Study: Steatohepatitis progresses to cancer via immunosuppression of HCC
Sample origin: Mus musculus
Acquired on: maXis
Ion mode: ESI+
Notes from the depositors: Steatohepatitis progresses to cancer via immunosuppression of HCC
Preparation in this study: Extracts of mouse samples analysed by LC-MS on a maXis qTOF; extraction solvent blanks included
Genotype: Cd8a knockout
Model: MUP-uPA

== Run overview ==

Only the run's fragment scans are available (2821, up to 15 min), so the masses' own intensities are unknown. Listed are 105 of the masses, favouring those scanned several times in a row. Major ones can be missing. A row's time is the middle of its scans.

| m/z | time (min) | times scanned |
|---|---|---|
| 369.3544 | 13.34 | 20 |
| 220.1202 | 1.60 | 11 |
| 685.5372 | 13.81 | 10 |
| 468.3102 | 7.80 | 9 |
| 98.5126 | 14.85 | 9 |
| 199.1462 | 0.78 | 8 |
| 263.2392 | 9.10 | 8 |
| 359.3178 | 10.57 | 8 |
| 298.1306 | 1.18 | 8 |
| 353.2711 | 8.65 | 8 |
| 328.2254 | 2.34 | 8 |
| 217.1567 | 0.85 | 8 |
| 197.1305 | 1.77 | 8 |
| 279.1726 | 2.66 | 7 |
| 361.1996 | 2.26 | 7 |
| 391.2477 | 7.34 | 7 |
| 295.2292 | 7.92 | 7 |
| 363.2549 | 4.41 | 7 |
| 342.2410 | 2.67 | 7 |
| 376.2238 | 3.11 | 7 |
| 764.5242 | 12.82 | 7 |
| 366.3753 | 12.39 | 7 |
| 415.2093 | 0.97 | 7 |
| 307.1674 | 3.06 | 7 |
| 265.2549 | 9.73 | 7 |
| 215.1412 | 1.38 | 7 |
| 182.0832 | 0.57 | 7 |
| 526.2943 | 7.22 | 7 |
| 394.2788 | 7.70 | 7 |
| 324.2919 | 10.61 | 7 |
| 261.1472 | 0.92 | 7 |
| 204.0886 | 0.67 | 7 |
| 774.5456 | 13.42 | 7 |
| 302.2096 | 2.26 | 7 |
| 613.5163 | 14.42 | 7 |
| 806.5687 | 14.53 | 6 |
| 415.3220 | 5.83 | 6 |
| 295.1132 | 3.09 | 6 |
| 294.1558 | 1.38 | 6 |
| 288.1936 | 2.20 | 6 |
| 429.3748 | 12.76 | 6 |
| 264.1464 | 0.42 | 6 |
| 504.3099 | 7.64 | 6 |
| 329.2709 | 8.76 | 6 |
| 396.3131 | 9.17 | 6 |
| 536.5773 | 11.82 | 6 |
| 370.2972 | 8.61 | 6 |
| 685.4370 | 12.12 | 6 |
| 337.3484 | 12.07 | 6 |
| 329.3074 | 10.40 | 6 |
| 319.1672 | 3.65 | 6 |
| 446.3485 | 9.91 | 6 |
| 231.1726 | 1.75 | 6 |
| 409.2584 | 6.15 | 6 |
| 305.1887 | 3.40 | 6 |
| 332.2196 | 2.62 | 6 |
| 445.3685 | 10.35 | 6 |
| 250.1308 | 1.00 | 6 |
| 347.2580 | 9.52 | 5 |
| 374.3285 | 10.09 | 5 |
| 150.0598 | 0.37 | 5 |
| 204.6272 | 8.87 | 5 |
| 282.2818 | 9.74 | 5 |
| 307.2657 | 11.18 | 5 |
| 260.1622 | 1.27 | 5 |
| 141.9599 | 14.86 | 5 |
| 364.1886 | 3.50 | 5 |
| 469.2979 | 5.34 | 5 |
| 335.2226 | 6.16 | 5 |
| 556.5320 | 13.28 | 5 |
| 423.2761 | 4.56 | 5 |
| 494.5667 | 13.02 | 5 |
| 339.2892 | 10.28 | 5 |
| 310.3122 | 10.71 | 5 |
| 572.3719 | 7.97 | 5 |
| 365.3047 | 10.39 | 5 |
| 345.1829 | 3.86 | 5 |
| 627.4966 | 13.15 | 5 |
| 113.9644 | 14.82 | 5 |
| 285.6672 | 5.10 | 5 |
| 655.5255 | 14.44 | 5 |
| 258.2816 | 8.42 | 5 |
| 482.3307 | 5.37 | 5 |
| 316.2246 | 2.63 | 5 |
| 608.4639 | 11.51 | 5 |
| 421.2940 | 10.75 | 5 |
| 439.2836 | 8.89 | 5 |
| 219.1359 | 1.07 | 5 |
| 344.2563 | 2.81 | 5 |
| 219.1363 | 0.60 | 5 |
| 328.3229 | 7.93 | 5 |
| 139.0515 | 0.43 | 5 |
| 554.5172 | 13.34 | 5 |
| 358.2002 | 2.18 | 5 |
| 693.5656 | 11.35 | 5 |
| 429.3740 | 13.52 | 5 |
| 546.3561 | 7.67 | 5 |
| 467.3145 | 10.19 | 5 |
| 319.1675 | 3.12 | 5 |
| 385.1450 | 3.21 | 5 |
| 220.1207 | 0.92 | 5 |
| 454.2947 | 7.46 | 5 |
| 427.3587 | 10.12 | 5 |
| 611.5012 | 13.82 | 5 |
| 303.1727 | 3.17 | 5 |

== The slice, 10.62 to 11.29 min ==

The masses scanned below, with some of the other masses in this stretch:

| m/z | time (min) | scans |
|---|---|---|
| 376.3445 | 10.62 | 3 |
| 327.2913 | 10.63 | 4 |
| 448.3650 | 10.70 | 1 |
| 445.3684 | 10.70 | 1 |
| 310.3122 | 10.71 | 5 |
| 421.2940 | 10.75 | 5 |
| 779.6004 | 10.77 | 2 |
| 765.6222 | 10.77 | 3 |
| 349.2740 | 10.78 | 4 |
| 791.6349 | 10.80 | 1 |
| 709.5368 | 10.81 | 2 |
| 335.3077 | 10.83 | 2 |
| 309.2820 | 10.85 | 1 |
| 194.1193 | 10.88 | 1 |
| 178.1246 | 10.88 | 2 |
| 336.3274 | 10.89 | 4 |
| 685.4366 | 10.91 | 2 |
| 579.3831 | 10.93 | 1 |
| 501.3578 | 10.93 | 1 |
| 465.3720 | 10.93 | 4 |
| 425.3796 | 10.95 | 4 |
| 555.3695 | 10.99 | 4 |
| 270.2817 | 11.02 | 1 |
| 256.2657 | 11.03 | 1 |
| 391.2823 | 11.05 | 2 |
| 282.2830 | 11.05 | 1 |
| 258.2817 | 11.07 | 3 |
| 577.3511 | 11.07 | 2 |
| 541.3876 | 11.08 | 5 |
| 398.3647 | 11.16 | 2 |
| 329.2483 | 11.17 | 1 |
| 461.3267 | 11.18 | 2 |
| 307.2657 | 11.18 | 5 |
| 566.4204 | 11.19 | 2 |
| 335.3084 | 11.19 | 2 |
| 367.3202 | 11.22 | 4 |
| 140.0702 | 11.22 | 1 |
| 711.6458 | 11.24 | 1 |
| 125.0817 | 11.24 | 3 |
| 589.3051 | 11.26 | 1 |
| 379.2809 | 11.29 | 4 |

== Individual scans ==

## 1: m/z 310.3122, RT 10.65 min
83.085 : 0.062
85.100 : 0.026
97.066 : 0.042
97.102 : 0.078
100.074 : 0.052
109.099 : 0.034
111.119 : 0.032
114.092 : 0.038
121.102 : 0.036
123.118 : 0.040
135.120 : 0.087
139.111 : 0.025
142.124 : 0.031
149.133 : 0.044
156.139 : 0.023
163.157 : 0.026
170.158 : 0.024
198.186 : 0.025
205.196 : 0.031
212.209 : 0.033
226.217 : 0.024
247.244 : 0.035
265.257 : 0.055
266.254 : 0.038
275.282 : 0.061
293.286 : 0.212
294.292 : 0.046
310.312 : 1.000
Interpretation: Likely the lipid FA 20:1 amide (C20H39NO, [M+H]+). (p = 0.75).
Assigned peaks: m/z 310.312 C20H40NO+ precursor | m/z 293.286 C20H37O+ | m/z 265.257 C18H33O+ | m/z 247.244 C18H31+ | m/z 226.217 C14H28NO+ | m/z 198.186 C12H24NO+ | m/z 156.139 C9H18NO+ | m/z 149.133 C11H17+ | m/z 142.124 C8H16NO+ | m/z 139.111 C9H15O+ | m/z 123.118 C9H15+ | m/z 121.102 C9H13+ | m/z 114.092 C6H12NO+ | m/z 111.119 C8H15+ | m/z 97.102 C7H13+ | m/z 97.066 C6H9O+ | m/z 85.100 C6H13+ | m/z 83.085 C6H11+

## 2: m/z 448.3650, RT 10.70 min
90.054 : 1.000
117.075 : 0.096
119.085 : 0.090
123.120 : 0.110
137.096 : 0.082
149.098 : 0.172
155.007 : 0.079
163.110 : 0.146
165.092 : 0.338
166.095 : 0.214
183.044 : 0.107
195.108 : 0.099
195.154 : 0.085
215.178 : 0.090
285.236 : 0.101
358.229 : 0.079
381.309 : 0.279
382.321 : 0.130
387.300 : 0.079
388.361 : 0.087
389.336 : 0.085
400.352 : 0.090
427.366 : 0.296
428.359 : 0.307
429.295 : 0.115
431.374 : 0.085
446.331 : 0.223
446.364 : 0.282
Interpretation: Precursor loses HF to 428.359. By mass alone: 90.054 C3H8NO2+.

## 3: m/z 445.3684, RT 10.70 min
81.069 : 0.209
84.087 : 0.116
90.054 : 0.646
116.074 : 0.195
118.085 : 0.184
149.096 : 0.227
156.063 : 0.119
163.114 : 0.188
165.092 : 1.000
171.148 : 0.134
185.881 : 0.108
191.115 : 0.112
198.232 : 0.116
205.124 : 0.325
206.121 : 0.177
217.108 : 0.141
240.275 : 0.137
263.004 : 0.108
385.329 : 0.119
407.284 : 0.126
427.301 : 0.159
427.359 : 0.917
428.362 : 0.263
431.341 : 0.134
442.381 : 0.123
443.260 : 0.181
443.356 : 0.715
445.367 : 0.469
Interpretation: Ion formula probably C29H49O3+.

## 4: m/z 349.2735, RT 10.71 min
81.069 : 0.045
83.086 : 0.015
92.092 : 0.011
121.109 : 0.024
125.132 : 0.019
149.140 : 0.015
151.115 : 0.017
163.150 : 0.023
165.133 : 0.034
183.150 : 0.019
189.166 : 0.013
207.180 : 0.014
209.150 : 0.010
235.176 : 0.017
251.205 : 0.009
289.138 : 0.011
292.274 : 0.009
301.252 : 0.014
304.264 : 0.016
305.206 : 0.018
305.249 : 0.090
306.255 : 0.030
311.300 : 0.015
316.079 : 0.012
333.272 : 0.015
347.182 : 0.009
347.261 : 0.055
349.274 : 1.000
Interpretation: Ion formula probably C22H37O3+. A better scan would help confirm this.

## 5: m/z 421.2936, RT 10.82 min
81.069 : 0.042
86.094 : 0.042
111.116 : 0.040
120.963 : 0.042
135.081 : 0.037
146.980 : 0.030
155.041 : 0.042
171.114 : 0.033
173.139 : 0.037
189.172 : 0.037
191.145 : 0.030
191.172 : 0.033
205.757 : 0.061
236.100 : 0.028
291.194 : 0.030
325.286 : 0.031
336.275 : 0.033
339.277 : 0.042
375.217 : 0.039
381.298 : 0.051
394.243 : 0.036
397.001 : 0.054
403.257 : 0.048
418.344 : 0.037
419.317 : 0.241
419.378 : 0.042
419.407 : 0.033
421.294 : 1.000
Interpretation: By mass alone: 111.116 C8H15+.

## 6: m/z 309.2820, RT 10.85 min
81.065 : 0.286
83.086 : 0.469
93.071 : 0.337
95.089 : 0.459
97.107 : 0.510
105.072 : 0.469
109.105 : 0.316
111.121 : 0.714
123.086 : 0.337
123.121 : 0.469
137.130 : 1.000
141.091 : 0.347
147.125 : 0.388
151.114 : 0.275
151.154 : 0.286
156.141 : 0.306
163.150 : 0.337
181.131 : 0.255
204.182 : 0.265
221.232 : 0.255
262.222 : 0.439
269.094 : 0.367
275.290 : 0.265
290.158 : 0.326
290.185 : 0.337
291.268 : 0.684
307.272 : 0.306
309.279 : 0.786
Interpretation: Ion formula probably C20H37O2+. Much of the strong signal is not assigned to this ion.

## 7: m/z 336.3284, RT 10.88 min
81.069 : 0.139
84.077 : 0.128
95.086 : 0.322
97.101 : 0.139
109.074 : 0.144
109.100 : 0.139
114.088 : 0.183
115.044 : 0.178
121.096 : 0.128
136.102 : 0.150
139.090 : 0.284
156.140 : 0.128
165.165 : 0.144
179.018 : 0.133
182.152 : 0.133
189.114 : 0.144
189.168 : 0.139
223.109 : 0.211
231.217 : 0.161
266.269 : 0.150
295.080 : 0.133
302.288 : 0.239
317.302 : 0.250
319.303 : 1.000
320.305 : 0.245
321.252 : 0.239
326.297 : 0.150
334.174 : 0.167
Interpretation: Ion formula probably C22H42NO+.

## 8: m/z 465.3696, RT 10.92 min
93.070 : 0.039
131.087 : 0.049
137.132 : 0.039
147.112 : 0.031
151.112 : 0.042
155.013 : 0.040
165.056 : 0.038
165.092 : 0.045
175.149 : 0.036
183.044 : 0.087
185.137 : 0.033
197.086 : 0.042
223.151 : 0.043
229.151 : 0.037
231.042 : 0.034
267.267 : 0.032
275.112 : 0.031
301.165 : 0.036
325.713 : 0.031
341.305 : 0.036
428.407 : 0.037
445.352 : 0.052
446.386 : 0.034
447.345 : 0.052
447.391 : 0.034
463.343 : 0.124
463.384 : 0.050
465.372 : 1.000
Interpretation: Ion formula probably C30H50NaO2+. This ion alone may not settle the call.

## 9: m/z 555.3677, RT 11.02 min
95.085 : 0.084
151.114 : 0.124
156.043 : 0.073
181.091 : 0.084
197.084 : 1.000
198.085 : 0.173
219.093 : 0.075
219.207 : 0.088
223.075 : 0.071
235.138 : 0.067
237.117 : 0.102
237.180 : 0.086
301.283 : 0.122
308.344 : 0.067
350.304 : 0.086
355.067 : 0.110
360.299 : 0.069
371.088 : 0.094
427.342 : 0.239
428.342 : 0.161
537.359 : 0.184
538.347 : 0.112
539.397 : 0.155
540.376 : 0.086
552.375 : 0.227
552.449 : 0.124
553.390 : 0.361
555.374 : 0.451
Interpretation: Ion formula probably C34H51O6+. A better scan would help confirm this. (p = 0.80).
Assigned peaks: m/z 555.374 C34H51O6+ precursor | m/z 537.359 C34H49O5+ | m/z 223.075 C15H11O2+ | m/z 197.084 C10H13O4+ | m/z 151.114 C10H15O+ | m/z 95.085 C7H11+

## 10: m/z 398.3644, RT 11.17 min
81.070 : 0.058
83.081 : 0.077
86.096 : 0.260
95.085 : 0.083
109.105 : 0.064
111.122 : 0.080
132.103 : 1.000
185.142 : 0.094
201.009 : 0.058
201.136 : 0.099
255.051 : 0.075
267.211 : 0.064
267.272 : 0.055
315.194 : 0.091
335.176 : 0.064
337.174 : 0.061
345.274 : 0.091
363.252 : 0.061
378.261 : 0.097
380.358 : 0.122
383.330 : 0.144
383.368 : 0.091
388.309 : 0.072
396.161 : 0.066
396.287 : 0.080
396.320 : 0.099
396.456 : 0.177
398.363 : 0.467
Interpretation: Likely formula C24H47NO3 ([M+H]+, ion C24H48NO3+). (p = 0.79).
Assigned peaks: m/z 398.363 C24H48NO3+ precursor | m/z 380.358 C24H46NO2+ | m/z 267.272 C18H35O+ | m/z 132.103 C6H14NO2+ | m/z 95.085 C7H11+ | m/z 86.096 C5H12N+ | m/z 81.070 C6H9+
Structure candidates for C24H47NO3 [M+H]+, most likely first: 15% 4-methyl-2-(octadecanoylamino)pentanoic acid, CCCCCCCCCCCCCCCCCC(=O)NC(CC(C)C)C(=O)O | 7% 2-(octadecanoylamino)hexanoic acid, CCCCCCCCCCCCCCCCCC(=O)NC(CCCC)C(=O)O | 78% other

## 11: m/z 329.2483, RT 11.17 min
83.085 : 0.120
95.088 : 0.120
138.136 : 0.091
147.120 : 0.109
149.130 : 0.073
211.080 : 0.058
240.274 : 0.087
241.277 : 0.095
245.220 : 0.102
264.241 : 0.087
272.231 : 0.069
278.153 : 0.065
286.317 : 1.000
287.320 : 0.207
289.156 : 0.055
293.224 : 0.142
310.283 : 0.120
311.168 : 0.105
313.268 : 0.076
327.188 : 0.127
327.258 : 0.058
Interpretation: By mass alone: 95.088 C7H11+, 83.085 C6H11+.

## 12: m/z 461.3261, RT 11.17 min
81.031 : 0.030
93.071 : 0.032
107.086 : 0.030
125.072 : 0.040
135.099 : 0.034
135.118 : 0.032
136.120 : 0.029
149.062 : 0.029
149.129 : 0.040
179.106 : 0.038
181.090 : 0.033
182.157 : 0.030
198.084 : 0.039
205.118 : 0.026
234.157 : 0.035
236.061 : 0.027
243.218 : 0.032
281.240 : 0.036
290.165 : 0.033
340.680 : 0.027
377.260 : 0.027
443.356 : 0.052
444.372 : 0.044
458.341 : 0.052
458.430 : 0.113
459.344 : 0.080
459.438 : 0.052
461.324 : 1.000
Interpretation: Ion formula probably C26H46NaO5+. This ion alone may not settle the call.

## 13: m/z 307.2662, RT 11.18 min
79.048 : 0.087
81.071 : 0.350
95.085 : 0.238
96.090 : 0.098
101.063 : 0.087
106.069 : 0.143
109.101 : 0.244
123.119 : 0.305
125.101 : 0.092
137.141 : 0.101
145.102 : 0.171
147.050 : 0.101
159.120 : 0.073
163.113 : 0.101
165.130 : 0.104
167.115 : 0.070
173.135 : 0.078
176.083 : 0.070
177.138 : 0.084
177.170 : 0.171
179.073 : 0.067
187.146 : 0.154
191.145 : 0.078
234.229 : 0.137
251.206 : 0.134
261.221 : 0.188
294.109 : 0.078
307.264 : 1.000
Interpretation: Composition C20H35O2+; not identified further.

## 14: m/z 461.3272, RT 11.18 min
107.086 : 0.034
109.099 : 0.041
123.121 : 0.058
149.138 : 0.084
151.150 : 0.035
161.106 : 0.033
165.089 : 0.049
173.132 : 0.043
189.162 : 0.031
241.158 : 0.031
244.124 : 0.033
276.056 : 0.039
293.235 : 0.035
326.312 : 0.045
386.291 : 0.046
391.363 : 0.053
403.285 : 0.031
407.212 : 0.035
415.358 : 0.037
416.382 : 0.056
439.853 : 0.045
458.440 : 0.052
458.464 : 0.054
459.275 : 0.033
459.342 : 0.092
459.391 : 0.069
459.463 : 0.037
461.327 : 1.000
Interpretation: Ion formula probably C26H46NaO5+. This ion alone may not settle the call.

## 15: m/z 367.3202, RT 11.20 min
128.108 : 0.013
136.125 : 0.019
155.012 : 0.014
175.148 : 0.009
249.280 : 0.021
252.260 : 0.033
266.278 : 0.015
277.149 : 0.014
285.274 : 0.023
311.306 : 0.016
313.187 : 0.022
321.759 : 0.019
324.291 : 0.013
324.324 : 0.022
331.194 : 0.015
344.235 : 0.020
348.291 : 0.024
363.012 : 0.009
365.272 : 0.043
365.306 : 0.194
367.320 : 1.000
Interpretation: Ion formula probably C21H44NaO3+. A better scan would help confirm this.

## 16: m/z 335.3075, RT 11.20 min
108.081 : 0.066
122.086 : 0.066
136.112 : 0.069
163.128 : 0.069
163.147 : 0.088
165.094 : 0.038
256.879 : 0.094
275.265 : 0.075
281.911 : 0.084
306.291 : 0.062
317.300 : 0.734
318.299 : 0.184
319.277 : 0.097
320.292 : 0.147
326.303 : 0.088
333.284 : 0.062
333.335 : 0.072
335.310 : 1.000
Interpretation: Ion formula probably C21H39N2O+. A better scan would help confirm this. (p = 0.83).
Assigned peaks: m/z 335.310 C21H39N2O+ precursor | m/z 319.277 C20H35N2O+ | m/z 317.300 C21H37N2+ | m/z 136.112 C9H14N+ | m/z 108.081 C7H10N+

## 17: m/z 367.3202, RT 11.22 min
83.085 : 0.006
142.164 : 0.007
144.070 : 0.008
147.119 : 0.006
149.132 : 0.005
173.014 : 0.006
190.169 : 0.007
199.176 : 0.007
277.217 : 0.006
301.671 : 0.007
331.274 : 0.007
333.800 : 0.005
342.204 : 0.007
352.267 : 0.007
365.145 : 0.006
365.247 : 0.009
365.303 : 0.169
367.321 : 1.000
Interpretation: Composition C21H44NaO3+; not identified further. This ion alone may not settle the call.

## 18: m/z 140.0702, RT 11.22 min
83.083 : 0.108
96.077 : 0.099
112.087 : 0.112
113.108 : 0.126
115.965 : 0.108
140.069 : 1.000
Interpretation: Ion formula probably C5H11NNaO2+. This ion alone may not settle the call.

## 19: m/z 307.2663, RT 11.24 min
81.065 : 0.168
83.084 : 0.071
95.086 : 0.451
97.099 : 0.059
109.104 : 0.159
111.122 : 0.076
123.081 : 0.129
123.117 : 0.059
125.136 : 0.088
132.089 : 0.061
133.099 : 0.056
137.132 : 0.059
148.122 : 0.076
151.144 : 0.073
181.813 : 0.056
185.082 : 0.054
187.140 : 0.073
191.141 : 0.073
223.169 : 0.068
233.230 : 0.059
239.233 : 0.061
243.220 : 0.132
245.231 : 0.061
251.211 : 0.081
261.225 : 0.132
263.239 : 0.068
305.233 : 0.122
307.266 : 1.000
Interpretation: Ion formula probably C20H35O2+.

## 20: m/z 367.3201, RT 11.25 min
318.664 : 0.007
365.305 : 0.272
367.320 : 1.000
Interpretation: Ion formula probably C21H44NaO3+. A better scan would help confirm this.

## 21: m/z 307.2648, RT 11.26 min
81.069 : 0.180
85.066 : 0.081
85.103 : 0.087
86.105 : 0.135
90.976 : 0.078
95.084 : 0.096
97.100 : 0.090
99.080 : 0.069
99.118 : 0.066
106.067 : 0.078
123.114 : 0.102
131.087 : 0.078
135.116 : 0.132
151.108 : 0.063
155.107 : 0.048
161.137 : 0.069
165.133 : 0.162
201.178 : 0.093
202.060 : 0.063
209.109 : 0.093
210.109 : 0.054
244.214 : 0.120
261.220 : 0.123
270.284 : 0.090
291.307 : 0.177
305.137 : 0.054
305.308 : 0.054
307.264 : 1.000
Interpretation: Ion formula probably C20H35O2+.

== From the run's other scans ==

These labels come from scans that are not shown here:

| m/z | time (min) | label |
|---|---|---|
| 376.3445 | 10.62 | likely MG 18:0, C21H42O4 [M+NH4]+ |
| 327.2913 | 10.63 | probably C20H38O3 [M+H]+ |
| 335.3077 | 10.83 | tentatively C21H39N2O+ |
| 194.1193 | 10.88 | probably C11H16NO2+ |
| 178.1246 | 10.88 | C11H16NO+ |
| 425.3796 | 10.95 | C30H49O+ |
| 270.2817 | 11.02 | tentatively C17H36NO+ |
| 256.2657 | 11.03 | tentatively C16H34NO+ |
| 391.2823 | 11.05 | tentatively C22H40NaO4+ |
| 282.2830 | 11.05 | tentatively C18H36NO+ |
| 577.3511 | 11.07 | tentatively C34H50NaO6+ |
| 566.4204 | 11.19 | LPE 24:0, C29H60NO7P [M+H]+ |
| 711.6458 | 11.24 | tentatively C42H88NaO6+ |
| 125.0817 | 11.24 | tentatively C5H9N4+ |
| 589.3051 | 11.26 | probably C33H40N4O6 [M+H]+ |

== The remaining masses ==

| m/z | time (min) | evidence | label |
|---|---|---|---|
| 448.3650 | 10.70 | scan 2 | no label |
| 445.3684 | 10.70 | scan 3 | tentatively C29H49O3+ |
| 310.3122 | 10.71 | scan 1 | likely FA 20:1 amide, C20H39NO [M+H]+ |
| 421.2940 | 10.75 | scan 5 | no label |
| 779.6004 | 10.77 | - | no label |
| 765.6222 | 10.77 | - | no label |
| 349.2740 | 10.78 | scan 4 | tentatively C22H37O3+ |
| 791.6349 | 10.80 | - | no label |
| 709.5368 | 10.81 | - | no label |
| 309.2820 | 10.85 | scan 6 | tentatively C20H37O2+ (the spectrum may be mixed) |
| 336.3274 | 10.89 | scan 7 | tentatively C22H42NO+ |
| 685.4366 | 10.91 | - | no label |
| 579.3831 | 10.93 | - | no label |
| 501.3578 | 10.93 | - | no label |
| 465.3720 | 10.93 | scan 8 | tentatively C30H50NaO2+ |
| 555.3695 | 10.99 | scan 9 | tentatively C34H51O6+ |
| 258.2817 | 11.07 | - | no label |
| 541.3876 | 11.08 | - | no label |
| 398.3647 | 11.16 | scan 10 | probably C24H47NO3 [M+H]+ |
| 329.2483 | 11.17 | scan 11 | no label |
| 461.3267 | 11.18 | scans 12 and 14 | tentatively C26H46NaO5+ |
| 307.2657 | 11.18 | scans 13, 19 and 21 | probably C20H35O2+ |
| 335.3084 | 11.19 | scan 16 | tentatively C21H39N2O+ |
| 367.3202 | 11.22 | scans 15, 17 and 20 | tentatively C21H44NaO3+ |
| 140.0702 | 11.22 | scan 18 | tentatively C5H11NNaO2+ |
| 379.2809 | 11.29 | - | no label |